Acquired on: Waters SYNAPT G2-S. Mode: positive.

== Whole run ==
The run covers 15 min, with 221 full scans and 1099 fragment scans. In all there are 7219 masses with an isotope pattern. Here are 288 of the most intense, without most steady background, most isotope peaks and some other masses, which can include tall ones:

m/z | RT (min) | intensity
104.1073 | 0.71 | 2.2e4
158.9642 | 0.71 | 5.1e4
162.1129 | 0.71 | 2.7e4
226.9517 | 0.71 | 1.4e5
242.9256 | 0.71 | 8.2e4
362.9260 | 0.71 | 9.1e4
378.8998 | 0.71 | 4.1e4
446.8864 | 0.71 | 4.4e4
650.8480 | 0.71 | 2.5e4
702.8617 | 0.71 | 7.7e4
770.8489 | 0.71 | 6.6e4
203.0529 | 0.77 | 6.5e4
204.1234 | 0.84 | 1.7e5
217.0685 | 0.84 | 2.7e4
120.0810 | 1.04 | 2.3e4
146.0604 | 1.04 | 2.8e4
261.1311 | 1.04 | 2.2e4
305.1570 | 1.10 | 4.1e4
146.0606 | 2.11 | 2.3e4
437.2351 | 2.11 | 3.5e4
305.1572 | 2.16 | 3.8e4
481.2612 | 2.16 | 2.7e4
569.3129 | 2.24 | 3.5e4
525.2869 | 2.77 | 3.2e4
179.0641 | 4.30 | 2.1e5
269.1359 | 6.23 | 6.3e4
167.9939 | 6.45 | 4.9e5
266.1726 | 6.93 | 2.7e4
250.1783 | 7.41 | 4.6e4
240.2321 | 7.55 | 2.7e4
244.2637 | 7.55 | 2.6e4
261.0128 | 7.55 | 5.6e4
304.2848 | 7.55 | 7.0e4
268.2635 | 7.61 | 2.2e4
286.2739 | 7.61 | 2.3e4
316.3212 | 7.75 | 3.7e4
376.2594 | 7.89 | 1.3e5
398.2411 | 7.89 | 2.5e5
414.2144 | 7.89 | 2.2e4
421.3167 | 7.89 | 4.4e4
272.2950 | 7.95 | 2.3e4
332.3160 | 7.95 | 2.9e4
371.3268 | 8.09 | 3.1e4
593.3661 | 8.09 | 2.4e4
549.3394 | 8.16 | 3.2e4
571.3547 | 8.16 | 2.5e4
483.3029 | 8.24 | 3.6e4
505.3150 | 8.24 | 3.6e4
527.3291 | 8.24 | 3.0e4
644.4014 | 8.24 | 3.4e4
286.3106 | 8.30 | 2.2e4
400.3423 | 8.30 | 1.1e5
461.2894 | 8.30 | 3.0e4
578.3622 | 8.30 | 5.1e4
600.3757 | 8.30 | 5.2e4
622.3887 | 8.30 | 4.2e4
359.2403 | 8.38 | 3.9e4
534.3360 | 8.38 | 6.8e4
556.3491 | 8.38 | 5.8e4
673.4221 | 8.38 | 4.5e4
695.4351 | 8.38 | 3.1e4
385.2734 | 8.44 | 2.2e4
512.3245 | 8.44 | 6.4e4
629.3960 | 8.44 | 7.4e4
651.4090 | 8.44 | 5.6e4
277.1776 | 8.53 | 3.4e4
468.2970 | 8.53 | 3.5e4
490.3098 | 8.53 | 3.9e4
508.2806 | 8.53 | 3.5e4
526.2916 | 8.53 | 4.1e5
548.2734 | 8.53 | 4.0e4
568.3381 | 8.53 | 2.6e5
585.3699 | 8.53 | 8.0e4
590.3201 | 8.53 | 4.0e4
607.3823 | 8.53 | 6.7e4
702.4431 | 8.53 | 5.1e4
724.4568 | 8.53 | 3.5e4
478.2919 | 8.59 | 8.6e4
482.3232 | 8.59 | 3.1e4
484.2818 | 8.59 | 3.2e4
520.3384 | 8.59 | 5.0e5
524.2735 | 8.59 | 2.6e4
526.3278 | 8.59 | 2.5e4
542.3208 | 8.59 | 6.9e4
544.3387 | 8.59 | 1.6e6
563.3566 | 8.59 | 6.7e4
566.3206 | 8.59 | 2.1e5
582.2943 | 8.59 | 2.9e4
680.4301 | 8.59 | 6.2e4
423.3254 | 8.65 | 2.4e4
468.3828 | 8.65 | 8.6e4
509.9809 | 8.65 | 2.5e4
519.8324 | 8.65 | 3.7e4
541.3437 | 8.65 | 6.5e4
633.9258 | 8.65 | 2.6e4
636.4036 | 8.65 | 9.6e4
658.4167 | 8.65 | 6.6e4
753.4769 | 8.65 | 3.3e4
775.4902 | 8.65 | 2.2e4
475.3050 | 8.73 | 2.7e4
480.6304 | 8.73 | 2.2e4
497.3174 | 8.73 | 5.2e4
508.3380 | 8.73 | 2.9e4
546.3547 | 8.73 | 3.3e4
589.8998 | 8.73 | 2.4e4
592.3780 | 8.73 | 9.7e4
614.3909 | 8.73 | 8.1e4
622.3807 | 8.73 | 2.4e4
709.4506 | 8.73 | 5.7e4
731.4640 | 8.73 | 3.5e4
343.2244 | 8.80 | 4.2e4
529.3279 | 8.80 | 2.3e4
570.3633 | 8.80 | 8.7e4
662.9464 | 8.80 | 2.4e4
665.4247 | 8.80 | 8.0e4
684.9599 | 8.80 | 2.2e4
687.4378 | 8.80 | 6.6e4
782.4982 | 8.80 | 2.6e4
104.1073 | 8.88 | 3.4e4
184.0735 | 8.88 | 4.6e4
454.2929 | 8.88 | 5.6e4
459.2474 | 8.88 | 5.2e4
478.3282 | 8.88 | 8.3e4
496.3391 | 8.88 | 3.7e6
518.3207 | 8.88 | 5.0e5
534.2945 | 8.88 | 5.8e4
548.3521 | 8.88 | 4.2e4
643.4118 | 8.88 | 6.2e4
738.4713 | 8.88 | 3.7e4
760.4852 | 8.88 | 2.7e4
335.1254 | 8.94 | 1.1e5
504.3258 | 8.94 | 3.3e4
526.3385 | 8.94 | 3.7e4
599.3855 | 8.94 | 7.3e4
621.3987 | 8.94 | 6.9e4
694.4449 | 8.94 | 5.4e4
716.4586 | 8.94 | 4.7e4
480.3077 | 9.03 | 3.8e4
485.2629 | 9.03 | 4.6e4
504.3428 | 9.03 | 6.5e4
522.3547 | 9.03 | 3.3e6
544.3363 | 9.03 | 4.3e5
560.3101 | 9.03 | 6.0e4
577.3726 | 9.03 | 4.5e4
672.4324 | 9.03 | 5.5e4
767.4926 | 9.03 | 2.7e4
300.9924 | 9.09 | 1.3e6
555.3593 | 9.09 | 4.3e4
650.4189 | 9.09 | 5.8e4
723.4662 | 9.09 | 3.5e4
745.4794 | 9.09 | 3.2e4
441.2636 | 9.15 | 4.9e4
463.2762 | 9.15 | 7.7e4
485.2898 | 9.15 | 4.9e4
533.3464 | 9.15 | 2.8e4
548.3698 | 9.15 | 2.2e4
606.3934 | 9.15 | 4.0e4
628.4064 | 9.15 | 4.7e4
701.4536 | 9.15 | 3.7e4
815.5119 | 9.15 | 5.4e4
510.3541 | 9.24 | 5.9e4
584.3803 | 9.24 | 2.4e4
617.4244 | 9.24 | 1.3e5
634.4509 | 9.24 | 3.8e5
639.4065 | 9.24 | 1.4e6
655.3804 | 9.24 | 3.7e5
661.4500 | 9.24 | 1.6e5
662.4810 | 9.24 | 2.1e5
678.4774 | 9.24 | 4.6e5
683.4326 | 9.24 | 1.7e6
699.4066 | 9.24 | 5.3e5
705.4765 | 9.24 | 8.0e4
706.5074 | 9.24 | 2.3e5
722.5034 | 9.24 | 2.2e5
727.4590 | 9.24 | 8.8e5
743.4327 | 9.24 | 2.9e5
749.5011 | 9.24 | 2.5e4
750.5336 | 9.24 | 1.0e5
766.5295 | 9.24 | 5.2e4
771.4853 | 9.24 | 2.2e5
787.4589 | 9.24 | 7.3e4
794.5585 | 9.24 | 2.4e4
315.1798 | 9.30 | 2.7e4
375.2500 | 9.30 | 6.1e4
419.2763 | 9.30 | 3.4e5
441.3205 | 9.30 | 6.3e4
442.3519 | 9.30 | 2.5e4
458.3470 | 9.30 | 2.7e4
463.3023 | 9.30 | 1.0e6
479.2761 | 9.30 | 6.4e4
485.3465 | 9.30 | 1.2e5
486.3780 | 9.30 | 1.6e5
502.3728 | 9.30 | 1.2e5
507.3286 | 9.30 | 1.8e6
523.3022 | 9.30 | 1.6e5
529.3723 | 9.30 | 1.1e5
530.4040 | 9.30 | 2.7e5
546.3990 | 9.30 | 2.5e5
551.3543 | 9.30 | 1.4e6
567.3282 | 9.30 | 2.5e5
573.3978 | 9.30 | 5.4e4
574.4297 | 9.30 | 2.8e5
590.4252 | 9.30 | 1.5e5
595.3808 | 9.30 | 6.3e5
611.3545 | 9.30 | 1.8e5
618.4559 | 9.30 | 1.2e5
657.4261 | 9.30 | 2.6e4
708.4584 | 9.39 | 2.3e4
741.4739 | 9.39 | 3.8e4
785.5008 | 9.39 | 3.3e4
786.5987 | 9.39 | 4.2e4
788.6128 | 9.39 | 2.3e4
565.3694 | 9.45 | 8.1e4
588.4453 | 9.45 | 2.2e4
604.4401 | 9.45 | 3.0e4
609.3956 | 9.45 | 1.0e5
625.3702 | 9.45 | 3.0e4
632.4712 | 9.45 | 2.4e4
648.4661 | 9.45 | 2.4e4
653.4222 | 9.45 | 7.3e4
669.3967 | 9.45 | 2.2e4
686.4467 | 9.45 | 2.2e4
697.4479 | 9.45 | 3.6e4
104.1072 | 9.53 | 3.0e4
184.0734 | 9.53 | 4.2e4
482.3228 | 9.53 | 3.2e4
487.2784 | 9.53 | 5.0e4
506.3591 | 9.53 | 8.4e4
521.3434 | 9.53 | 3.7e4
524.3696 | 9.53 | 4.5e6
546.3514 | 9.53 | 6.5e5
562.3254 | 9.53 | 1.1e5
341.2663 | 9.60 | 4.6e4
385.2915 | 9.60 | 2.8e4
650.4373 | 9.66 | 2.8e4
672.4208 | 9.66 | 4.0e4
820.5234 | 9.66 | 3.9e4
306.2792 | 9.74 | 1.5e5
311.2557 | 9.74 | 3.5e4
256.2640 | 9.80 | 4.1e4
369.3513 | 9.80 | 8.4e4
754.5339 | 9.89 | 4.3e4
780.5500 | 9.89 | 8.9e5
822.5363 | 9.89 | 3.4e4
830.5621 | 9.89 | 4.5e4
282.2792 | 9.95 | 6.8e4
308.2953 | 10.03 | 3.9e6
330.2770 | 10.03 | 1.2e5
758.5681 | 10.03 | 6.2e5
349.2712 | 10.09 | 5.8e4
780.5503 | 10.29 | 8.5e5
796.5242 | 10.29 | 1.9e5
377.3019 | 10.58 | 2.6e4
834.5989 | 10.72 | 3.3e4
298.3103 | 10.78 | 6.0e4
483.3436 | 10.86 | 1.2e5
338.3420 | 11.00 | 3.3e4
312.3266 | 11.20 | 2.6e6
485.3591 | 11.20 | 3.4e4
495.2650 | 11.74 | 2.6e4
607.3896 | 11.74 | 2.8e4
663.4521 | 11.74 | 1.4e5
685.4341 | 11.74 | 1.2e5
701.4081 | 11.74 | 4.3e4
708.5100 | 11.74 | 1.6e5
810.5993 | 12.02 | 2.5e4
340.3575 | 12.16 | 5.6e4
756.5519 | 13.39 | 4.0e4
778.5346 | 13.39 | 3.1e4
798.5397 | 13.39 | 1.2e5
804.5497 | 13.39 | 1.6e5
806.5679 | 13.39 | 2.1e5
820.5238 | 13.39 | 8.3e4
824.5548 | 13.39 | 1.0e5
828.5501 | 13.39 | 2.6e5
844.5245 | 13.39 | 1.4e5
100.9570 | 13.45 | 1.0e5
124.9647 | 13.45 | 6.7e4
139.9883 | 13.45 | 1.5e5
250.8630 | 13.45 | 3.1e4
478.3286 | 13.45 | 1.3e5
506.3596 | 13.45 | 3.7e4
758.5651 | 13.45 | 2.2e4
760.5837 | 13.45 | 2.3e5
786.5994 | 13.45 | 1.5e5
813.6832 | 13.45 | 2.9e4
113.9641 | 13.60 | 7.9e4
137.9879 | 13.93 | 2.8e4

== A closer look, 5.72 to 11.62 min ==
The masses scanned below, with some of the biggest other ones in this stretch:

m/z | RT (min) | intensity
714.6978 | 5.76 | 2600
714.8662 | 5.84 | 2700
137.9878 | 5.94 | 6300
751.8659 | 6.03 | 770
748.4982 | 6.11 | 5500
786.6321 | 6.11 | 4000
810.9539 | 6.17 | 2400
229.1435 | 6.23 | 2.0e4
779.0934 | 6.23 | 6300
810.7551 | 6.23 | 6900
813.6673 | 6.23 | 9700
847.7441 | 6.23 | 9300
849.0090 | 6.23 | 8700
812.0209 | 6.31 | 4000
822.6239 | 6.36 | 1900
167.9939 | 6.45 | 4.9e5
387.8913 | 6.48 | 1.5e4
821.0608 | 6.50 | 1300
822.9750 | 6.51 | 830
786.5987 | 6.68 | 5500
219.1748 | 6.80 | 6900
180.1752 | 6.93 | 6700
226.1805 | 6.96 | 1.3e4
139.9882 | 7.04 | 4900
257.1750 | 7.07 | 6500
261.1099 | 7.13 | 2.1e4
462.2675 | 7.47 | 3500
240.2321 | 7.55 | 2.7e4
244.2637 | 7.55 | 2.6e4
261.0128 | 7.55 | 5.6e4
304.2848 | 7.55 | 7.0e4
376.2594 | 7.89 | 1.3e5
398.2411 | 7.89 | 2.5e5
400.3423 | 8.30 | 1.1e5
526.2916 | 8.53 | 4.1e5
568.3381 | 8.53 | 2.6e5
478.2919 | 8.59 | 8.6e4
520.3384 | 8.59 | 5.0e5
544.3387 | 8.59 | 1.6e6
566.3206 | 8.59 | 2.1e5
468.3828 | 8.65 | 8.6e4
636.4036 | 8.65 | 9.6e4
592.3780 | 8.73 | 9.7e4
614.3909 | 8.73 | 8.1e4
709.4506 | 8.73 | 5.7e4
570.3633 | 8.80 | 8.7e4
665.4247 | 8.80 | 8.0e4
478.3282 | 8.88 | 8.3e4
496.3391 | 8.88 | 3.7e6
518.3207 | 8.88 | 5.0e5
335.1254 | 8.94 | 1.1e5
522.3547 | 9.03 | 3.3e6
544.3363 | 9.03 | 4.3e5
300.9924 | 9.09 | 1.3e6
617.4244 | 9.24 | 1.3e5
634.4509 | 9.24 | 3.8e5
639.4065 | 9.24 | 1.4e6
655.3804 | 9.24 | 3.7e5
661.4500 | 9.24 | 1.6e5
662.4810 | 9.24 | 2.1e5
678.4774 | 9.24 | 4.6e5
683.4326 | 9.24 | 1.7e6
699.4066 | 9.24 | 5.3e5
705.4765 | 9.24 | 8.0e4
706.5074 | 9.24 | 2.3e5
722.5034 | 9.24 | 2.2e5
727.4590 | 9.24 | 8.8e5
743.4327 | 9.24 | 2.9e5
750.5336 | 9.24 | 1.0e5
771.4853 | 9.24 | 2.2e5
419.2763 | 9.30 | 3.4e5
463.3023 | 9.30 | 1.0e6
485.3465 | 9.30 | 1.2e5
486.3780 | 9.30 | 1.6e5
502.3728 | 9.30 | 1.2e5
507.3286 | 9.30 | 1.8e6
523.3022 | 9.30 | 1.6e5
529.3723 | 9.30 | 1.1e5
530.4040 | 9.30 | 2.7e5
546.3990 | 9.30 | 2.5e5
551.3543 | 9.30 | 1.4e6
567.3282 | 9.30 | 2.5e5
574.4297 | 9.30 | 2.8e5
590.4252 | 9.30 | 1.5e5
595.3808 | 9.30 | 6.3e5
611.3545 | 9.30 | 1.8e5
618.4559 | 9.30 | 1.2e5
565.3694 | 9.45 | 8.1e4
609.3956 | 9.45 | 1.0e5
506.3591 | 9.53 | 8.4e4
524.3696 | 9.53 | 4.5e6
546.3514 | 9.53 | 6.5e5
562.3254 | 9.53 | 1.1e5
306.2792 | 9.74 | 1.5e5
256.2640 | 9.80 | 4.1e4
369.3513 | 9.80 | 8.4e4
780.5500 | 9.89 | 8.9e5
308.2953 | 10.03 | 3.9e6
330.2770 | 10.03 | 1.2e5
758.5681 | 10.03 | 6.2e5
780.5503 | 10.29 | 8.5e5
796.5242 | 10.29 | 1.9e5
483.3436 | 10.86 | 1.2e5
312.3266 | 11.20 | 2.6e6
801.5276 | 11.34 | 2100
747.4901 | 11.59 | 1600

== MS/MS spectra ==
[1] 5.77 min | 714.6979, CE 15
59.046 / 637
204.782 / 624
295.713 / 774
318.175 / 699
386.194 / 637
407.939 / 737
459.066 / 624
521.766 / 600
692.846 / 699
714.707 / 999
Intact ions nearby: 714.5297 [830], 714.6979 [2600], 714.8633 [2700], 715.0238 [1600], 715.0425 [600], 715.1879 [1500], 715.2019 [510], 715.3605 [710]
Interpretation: Reads as multiply charged ion. This ion alone may not settle the call. The spectrum may be mixed.

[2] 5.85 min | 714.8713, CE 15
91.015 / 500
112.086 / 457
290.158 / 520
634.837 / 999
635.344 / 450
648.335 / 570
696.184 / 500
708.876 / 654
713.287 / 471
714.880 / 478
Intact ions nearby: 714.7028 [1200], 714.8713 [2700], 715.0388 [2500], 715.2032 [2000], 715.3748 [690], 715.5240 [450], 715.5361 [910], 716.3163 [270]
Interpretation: Reads as multiply charged ion. This ion alone may not settle the call. The spectrum may be mixed.

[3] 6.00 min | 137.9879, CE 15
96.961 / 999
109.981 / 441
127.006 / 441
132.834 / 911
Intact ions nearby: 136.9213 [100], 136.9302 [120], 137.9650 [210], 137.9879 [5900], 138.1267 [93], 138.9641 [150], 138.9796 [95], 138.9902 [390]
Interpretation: Reads as inorganic or metal-containing ion. A better scan would help confirm this.

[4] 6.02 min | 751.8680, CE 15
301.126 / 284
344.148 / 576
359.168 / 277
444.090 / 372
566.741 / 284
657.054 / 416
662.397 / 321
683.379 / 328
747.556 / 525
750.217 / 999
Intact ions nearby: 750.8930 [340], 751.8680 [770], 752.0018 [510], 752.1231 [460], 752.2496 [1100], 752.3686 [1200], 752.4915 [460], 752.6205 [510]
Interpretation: No annotation. The spectrum may be mixed.

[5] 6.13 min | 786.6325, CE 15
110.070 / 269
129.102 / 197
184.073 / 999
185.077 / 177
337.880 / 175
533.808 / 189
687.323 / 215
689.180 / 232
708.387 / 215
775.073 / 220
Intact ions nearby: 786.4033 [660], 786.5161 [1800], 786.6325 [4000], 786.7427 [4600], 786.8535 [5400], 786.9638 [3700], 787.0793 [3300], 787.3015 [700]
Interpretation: Ion formula probably C45H89NO7P+. A better scan would help confirm this. Much of the strong signal is not assigned to this ion. The spectrum may be mixed.

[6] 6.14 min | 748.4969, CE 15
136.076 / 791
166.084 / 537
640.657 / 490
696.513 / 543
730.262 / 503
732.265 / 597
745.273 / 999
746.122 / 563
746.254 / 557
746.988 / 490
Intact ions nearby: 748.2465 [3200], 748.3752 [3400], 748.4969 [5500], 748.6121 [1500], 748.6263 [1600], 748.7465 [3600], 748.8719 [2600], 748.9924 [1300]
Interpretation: No confident match or formula. The spectrum may be mixed.

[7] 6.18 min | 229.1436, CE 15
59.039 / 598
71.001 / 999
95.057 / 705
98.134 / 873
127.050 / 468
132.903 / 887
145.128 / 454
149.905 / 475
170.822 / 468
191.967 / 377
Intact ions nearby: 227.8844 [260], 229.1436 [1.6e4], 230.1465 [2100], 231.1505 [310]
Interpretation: Ion formula probably C12H21O4+. A better scan would help confirm this. Much of the strong signal is not assigned to this ion.

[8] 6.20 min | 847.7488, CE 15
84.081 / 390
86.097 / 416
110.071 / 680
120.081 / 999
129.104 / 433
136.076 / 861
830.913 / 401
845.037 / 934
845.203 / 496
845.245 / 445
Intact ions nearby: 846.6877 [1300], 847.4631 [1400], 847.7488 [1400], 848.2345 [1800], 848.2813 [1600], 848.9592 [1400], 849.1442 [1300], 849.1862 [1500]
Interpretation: No annotation. The spectrum may be mixed.

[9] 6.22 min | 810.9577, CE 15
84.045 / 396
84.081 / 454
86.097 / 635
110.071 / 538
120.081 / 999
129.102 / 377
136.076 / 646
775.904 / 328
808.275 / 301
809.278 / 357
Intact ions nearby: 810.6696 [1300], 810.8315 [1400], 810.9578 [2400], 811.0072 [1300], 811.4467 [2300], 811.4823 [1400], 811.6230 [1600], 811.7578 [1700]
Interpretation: Unknown. The spectrum may be mixed.

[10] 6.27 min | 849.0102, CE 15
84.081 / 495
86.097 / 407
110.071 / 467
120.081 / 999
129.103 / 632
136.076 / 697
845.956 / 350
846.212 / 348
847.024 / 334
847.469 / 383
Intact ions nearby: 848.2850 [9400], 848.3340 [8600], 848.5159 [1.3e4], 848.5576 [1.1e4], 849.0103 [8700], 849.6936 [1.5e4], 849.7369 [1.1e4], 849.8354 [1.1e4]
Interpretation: Reads as multiply charged ion. This ion alone may not settle the call. The spectrum may be mixed.

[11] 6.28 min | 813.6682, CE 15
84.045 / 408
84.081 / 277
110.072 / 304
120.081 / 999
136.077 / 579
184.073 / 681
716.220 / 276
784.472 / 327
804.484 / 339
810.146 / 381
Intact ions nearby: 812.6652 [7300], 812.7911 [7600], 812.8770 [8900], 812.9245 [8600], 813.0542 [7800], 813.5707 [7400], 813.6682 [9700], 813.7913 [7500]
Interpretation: No confident match or formula. The spectrum may be mixed.

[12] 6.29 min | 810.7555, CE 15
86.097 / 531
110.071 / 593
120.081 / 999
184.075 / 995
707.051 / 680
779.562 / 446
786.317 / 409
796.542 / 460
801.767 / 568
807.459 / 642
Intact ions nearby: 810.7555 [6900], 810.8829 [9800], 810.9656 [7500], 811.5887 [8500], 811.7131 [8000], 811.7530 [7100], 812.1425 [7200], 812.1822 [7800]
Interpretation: Not annotated. The spectrum may be mixed.

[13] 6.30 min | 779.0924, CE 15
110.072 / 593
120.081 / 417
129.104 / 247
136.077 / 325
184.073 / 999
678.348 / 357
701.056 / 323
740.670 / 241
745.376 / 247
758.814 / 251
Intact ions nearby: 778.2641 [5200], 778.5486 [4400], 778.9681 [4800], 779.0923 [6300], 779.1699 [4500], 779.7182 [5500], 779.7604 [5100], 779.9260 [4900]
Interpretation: Unassigned. The spectrum may be mixed.

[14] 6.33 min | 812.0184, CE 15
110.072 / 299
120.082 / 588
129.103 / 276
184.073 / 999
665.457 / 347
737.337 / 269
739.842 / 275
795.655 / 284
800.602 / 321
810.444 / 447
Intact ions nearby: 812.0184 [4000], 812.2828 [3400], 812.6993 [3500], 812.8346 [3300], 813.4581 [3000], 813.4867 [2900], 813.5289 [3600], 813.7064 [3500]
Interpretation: Unknown. The spectrum may be mixed.

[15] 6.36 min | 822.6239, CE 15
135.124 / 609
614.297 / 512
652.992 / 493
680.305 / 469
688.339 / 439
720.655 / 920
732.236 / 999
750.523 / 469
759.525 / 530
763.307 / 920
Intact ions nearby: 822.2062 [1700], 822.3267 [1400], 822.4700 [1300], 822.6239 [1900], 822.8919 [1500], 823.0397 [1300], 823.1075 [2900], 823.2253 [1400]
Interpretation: Unassigned. The spectrum may be mixed.

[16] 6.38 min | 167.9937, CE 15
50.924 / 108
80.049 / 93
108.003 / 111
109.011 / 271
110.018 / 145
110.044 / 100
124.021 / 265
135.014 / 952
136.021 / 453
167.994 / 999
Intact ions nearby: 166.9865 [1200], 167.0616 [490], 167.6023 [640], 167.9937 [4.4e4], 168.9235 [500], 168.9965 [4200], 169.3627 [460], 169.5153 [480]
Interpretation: Tentatively 2-Mercaptobenzothiazole, Sc1nc2ccccc2s1 (C7H5NS2, [M+H]+). A better scan would help confirm this.
Annotated peaks: 108.003: C6H4S+•; 109.011: C6H5S+ loss of CHNS; 124.021: C6H6NS+ loss of CS; 135.014: C7H5NS+•; 136.021: C7H6NS+ loss of S; 167.994: precursor
Ranked candidates for C7H5NS2 [M+H]+: 54% 2-Mercaptobenzothiazole, Sc1nc2ccccc2s1; 46% something else

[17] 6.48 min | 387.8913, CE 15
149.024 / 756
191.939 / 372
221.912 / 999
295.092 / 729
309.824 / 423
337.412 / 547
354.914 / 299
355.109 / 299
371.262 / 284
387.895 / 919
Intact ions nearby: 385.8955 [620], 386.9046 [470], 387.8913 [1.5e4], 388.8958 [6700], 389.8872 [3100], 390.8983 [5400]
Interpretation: Reads as inorganic or metal-containing ion. A better scan would help confirm this.

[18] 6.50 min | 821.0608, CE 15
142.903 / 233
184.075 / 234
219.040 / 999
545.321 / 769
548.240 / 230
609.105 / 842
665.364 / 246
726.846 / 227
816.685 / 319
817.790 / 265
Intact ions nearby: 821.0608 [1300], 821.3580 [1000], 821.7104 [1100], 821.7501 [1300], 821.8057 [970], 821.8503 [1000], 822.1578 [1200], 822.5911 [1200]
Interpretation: Unassigned. The spectrum may be mixed.

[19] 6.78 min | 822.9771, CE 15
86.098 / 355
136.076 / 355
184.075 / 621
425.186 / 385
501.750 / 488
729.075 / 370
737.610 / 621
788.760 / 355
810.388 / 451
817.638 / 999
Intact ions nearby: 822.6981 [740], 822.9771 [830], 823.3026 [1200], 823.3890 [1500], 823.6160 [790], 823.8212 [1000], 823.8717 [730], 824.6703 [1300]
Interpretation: No annotation. The spectrum may be mixed.

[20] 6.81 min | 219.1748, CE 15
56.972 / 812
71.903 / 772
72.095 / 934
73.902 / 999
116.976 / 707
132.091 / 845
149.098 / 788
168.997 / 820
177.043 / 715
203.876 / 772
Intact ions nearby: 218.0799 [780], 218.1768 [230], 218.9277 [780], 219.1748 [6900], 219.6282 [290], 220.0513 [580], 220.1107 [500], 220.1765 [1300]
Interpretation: Ion formula probably C15H23O+. A better scan would help confirm this. Much of the strong signal is not assigned to this ion.

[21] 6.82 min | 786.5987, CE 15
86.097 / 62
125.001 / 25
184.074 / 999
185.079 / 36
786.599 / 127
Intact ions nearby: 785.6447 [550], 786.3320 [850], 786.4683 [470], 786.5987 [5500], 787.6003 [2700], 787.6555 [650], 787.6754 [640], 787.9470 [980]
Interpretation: Composition C44H85NO8P+; not identified further. Class: Glycerophospholipids. A better scan would help confirm this. The spectrum may be mixed.
Annotated peaks: 86.097: C5H12N+; 184.074: C5H15NO4P+; 786.599: precursor

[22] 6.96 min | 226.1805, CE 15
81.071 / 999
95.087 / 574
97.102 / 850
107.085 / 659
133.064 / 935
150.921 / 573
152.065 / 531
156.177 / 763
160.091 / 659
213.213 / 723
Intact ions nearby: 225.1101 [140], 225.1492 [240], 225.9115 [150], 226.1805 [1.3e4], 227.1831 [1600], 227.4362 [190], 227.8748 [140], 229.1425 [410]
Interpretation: Ion formula probably C13H24NO2+. A better scan would help confirm this. Much of the strong signal is not assigned to this ion.

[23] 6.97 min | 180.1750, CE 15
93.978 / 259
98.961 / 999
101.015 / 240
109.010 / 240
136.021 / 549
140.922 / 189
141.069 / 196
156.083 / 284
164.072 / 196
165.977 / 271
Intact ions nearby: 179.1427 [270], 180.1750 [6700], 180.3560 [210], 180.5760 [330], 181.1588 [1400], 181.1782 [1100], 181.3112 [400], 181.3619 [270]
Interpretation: Ion formula probably C12H22N+. Possibly formed in the source. Much of the strong signal is not assigned to this ion.

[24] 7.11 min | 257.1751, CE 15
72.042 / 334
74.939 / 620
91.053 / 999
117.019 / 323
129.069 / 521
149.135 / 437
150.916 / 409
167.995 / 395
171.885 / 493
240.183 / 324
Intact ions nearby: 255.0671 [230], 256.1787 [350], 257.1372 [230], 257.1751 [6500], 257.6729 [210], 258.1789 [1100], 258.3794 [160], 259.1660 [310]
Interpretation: Ion formula probably C14H25O4+. A better scan would help confirm this. Much of the strong signal is not assigned to this ion.

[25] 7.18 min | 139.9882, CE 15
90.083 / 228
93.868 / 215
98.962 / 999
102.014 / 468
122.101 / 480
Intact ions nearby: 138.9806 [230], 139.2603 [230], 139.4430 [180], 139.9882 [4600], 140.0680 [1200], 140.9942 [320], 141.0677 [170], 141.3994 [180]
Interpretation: Reads as inorganic or metal-containing ion. A better scan would help confirm this. The spectrum may be mixed.

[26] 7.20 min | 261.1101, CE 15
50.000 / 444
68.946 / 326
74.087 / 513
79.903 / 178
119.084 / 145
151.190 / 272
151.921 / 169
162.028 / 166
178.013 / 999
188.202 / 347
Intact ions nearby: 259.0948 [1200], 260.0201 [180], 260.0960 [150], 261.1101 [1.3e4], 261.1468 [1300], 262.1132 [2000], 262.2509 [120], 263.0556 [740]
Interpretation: Not annotated.

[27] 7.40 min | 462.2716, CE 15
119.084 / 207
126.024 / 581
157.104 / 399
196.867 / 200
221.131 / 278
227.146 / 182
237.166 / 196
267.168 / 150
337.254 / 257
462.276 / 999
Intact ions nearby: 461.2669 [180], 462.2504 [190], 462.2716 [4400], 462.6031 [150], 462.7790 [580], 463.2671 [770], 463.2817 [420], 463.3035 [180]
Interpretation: Unknown.

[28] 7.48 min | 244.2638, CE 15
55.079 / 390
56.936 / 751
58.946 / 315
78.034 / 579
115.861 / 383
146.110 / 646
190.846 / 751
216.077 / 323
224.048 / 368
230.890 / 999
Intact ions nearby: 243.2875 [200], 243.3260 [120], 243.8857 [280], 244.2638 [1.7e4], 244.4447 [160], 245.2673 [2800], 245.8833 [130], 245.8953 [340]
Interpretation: Ion formula probably C15H34NO+. A better scan would help confirm this. Much of the strong signal is not assigned to this ion.

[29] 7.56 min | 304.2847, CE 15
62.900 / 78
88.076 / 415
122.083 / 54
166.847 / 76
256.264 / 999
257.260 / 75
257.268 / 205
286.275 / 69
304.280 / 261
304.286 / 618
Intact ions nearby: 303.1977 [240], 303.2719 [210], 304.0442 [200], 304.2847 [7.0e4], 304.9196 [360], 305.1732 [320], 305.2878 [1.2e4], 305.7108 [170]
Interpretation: [M+H]+ of C17H37NO3; a weak lead is N,N-bis(2-hydroxyethyl)tridecan-1-amine oxide, CCCCCCCCCCCCC[N+]([O-])(CCO)CCO or something close to it. A better scan would help confirm this.
Annotated peaks: 88.076: C4H10NO+; 256.264: C16H34NO+ loss of CH4O2; 286.275: C17H36NO2+ loss of H2O; 304.286: precursor

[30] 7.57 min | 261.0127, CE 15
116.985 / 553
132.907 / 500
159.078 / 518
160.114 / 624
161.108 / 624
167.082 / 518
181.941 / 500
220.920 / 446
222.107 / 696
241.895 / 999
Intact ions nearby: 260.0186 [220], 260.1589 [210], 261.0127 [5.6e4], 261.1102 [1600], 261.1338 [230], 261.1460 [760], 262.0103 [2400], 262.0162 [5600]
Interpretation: Not annotated.

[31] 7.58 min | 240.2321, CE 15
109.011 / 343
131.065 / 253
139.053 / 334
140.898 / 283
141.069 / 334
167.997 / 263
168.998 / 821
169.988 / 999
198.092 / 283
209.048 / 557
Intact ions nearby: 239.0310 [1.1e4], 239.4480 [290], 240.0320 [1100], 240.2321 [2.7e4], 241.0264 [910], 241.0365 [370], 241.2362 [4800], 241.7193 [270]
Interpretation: Composition C15H30NO+; not identified further. Possibly formed in the source. Much of the strong signal is not assigned to this ion.

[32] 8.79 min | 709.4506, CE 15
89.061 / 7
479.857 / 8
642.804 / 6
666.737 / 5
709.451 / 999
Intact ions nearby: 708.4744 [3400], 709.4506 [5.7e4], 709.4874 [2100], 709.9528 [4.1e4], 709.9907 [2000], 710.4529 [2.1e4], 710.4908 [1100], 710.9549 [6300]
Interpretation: Reads as multiply charged ion. This ion alone may not settle the call. The spectrum may be mixed.

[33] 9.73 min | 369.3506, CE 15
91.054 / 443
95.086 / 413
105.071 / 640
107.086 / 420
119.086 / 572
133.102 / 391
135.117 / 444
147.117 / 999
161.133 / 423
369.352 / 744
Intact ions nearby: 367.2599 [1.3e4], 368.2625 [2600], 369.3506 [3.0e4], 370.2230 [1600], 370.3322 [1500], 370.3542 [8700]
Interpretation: Likely formula C27H48O2 ([M+H-2H2O]+, ion C27H45+). Class: Steroids and steroid derivatives.
Annotated peaks: 91.054: C7H7+; 95.086: C7H11+; 105.071: C8H9+; 107.086: C8H11+; 119.086: C9H11+; 133.102: C10H13+; 135.117: C10H15+; 147.117: C11H15+; 161.133: C12H17+; 369.352: precursor
Ranked candidates for C27H48O2 [M+H-2H2O]+: 13% 5-beta-cholestan-3-beta,6-beta-diol, CC(C)CCCC(C)C1CCC2C3CC(O)C4CC(O)CCC4(C)C3CCC12C; 6% CC(C)CCCC(C)C1CCC2C3CCC4CC(O)CC(O)C4(C)C3CCC12C; 5% 5beta-cholestane-3alpha,7alpha-diol, CC(C)CCCC(C)C1CCC2C3C(O)CC4CC(O)CCC4(C)C3CCC12C; 5% 5alpha-Hydroxycholesterol, CC(C)CCCC(C)C1CCC2C3CCC4(O)CC(O)CCC4(C)C3CCC12C; 71% something else

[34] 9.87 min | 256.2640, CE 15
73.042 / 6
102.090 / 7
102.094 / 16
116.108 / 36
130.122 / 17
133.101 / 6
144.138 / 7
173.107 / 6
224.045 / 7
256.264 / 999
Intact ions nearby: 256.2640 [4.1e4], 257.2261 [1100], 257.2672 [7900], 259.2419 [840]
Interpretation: Likely formula C16H33NO ([M+H]+, ion C16H34NO+). Class: Fatty Acyls. A better scan would help confirm this.
Annotated peaks: 116.108: C6H14NO+; 130.122: C7H16NO+; 144.138: C8H18NO+; 256.264: precursor
Ranked candidates for C16H33NO [M+H]+: 40% N,N-dimethyltetradecanamide, CCCCCCCCCCCCCC(=O)N(C)C; 60% something else

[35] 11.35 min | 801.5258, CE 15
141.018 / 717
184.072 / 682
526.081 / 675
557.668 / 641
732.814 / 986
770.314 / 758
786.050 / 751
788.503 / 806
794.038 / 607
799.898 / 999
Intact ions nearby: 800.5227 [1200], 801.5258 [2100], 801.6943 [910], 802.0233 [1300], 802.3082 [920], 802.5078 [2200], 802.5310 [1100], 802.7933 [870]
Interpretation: Ion formula probably C46H75NO8P+. The selected precursor is its M+1 isotope peak. The spectrum may be mixed.

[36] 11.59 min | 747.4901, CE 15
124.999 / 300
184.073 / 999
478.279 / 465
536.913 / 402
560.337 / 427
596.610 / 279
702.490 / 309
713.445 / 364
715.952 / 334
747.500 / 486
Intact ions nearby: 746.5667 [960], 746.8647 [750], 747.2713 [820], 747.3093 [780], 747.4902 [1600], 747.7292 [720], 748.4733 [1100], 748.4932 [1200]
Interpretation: Tentatively the lipid PS 32:3 (C38H68NO10P, [M+NH4]+). The spectrum may be mixed.

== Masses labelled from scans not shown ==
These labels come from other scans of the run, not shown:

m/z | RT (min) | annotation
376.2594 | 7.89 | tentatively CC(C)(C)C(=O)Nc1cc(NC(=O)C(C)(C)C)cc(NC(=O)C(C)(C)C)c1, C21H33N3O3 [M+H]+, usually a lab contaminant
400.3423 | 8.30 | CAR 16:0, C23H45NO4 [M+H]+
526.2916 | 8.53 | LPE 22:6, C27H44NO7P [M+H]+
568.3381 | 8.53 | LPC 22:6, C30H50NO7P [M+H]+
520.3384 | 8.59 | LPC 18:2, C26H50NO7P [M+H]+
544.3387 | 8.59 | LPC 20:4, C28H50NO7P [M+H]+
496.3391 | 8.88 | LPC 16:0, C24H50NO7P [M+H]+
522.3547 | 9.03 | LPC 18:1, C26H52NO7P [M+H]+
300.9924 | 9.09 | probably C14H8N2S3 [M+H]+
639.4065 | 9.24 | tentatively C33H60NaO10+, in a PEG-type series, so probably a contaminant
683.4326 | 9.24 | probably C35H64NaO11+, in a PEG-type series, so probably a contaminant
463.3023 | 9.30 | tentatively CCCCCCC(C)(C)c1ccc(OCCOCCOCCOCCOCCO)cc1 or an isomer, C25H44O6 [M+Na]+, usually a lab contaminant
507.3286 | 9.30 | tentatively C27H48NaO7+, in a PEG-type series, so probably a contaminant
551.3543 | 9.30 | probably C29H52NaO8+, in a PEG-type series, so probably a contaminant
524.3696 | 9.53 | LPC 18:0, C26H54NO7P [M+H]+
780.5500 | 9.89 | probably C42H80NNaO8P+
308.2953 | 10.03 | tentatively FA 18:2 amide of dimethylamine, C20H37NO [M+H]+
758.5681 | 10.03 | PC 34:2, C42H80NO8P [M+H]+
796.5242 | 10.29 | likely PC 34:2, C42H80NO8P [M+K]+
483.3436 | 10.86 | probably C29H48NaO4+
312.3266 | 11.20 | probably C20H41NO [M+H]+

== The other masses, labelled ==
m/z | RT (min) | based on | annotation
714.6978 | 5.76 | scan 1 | probably a multiply charged ion
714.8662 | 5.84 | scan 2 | probably a multiply charged ion
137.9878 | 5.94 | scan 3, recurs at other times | probably an inorganic or metal-containing ion (perhaps background, or a peak's tail)
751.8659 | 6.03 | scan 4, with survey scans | probably an isotope peak of 751.1901
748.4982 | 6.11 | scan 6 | not assigned
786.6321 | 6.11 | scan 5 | tentatively C45H89NO7P+ (the spectrum may be mixed)
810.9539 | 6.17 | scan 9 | not assigned
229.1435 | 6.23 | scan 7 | tentatively C12H21O4+ (the spectrum may be mixed)
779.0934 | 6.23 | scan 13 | not assigned
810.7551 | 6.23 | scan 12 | not assigned
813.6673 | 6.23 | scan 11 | not assigned
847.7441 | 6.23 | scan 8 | not assigned
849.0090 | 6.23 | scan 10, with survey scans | probably an isotope peak of 848.6782
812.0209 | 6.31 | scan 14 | not assigned
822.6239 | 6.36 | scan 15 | not assigned
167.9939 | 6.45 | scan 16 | tentatively 2-Mercaptobenzothiazole, C7H5NS2 [M+H]+, usually a lab contaminant
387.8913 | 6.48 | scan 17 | probably an inorganic or metal-containing ion
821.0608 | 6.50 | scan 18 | not assigned
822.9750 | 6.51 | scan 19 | not assigned
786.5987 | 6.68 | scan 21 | probably C44H85NO8P+ (the spectrum may be mixed)
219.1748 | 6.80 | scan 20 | tentatively C15H23O+ (the spectrum may be mixed)
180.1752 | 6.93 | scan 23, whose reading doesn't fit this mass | not assigned
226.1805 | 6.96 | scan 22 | tentatively C13H24NO2+ (the spectrum may be mixed)
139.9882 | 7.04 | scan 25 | probably an inorganic or metal-containing ion
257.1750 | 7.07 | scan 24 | tentatively C14H25O4+ (the spectrum may be mixed)
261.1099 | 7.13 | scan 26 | not assigned
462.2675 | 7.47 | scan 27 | not assigned
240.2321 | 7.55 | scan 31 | probably C15H30NO+ (the spectrum may be mixed)
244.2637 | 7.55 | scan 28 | tentatively C15H34NO+ (the spectrum may be mixed)
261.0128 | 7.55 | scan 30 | not assigned
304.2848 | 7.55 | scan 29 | tentatively N,N-bis(2-hydroxyethyl)tridecan-1-amine oxide or an isomer, C17H37NO3 [M+H]+, usually a lab contaminant
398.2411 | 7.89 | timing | probably [M+Na]+ of the molecule that gives 376.2594 (C21H33N3O3), usually a lab contaminant
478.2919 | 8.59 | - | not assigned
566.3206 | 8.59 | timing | probably [M+Na]+ of the molecule that gives 544.3387 (LPC 20:4)
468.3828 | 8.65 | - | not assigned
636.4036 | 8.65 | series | likely a PEG-type polymer or detergent, one of a series with steps of C2H4O
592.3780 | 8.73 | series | likely a PEG-type polymer or detergent, one of a series with steps of C2H4O
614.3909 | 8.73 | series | likely a PEG-type polymer or detergent, one of a series with steps of C2H4O
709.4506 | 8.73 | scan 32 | probably a multiply charged ion, in a PEG-type series, so probably a contaminant
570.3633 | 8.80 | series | likely a PEG-type polymer or detergent, one of a series with steps of C2H4O
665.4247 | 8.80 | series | likely a PEG-type polymer or detergent, one of a series with steps of C2H4O
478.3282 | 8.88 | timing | probably [M+H-H2O]+ of the molecule that gives 496.3391 (LPC 16:0)
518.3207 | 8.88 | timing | probably [M+Na]+ of the molecule that gives 496.3391 (LPC 16:0)
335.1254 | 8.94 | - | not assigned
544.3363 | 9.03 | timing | probably [M+Na]+ of the molecule that gives 522.3547 (LPC 18:1)
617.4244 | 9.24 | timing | probably [M+H]+ of the molecule that gives 639.4065 (tentatively C33H60O10), in a PEG-type series, so probably a contaminant
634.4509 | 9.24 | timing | probably [M+NH4]+ of the molecule that gives 639.4065 (tentatively C33H60O10), in a PEG-type series, so probably a contaminant
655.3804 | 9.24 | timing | probably [M+K]+ of the molecule that gives 639.4065 (tentatively C33H60O10), in a PEG-type series, so probably a contaminant
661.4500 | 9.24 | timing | probably [M+H]+ of the molecule that gives 683.4326 (C35H64O11), in a PEG-type series, so probably a contaminant
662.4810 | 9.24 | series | likely a PEG-type polymer or detergent, one of a series with steps of C2H4O
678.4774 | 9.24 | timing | probably [M+NH4]+ of the molecule that gives 683.4326 (C35H64O11), in a PEG-type series, so probably a contaminant
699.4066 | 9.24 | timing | probably [M+K]+ of the molecule that gives 683.4326 (C35H64O11), in a PEG-type series, so probably a contaminant
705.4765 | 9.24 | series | likely a PEG-type polymer or detergent, one of a series with steps of C2H4O
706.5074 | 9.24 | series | likely a PEG-type polymer or detergent, one of a series with steps of C2H4O
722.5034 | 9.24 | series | likely a PEG-type polymer or detergent, one of a series with steps of C2H4O
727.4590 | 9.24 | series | likely a PEG-type polymer or detergent, one of a series with steps of C2H4O
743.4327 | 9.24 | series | likely a PEG-type polymer or detergent, one of a series with steps of C2H4O
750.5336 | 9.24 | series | likely a PEG-type polymer or detergent, one of a series with steps of C2H4O
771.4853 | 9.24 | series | likely a PEG-type polymer or detergent, one of a series with steps of C2H4O
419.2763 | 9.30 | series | likely a PEG-type polymer or detergent, one of a series with steps of C2H4O
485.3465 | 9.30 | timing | probably [M+H]+ of the molecule that gives 507.3286 (tentatively C27H48O7), in a PEG-type series, so probably a contaminant
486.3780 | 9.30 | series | likely a PEG-type polymer or detergent, one of a series with steps of C2H4O
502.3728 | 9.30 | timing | probably [M+NH4]+ of the molecule that gives 507.3286 (tentatively C27H48O7), in a PEG-type series, so probably a contaminant
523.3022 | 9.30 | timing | probably [M+K]+ of the molecule that gives 507.3286 (tentatively C27H48O7), in a PEG-type series, so probably a contaminant
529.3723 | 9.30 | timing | probably [M+H]+ of the molecule that gives 551.3543 (C29H52O8), in a PEG-type series, so probably a contaminant
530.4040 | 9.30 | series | likely a PEG-type polymer or detergent, one of a series with steps of C2H4O
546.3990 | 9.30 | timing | probably [M+NH4]+ of the molecule that gives 551.3543 (C29H52O8), in a PEG-type series, so probably a contaminant
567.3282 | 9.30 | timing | probably [M+K]+ of the molecule that gives 551.3543 (C29H52O8), in a PEG-type series, so probably a contaminant
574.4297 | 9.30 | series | likely a PEG-type polymer or detergent, one of a series with steps of C2H4O
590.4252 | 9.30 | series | likely a PEG-type polymer or detergent, one of a series with steps of C2H4O
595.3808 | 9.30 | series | likely a PEG-type polymer or detergent, one of a series with steps of C2H4O
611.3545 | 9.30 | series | likely a PEG-type polymer or detergent, one of a series with steps of C2H4O
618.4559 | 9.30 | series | likely a PEG-type polymer or detergent, one of a series with steps of C2H4O
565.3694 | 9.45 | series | likely a PEG-type polymer or detergent, one of a series with steps of C2H4O
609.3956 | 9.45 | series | likely a PEG-type polymer or detergent, one of a series with steps of C2H4O
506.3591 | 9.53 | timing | probably [M+H-H2O]+ of the molecule that gives 524.3696 (LPC 18:0)
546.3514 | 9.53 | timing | probably [M+Na]+ of the molecule that gives 524.3696 (LPC 18:0)
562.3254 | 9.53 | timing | probably [M+K]+ of the molecule that gives 524.3696 (LPC 18:0)
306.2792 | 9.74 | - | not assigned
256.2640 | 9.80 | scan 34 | probably C16H33NO [M+H]+
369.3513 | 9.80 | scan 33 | probably C27H48O2 [M+H-2H2O]+
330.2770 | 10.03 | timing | probably [M+Na]+ of the molecule that gives 308.2953 (tentatively FA 18:2 amide of dimethylamine)
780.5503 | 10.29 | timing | probably [M+Na]+ of the molecule that gives 796.5242 (likely PC 34:2)
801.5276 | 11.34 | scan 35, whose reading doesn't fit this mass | not assigned
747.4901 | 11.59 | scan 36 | tentatively PS 32:3, C38H68NO10P [M+NH4]+ (the spectrum may be mixed)

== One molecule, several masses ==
- At 7.89 min, 2 masses probably come from one molecule, tentatively CC(C)(C)C(=O)Nc1cc(NC(=O)C(C)(C)C)cc(NC(=O)C(C)(C)C)c1 (C21H33N3O3), usually a lab contaminant: 376.2594 [M+H]+ and 398.2411 [M+Na]+.
- At 8.59 min, 2 masses probably come from one molecule, LPC 20:4 (C28H50NO7P): 544.3387 [M+H]+ and 566.3206 [M+Na]+.
- At 8.88 min, 3 masses probably come from one molecule, LPC 16:0 (C24H50NO7P): 496.3391 [M+H]+, 518.3207 [M+Na]+ and 478.3282 [M+H-H2O]+.
- At 9.03 min, 2 masses probably come from one molecule, LPC 18:1 (C26H52NO7P): 522.3547 [M+H]+ and 544.3363 [M+Na]+.
- At 9.24 min, 4 masses probably come from one molecule, C35H64O11, in a PEG-type series, so probably a contaminant: 683.4326 [M+Na]+, 661.4500 [M+H]+, 678.4774 [M+NH4]+ and 699.4066 [M+K]+.
- At 9.24 min, 4 masses probably come from one molecule, C33H60O10, in a PEG-type series, so probably a contaminant: 639.4065 [M+Na]+, 617.4244 [M+H]+, 634.4509 [M+NH4]+ and 655.3804 [M+K]+.
- At 9.30 min, 4 masses probably come from one molecule, C27H48O7, in a PEG-type series, so probably a contaminant: 507.3286 [M+Na]+, 485.3465 [M+H]+, 502.3728 [M+NH4]+ and 523.3022 [M+K]+.
- At 9.30 min, 4 masses probably come from one molecule, C29H52O8, in a PEG-type series, so probably a contaminant: 551.3543 [M+Na]+, 529.3723 [M+H]+, 546.3990 [M+NH4]+ and 567.3282 [M+K]+.
- At 9.53 min, 4 masses probably come from one molecule, LPC 18:0 (C26H54NO7P): 524.3696 [M+H]+, 546.3514 [M+Na]+, 562.3254 [M+K]+ and 506.3591 [M+H-H2O]+.
- At 10.03 min, 2 masses probably come from one molecule, tentatively FA 18:2 amide of dimethylamine (C20H37NO): 308.2953 [M+H]+ and 330.2770 [M+Na]+.
- At 10.29 min, 2 masses probably come from one molecule, likely PC 34:2 (C42H80NO8P): 796.5242 [M+K]+ and 780.5503 [M+Na]+.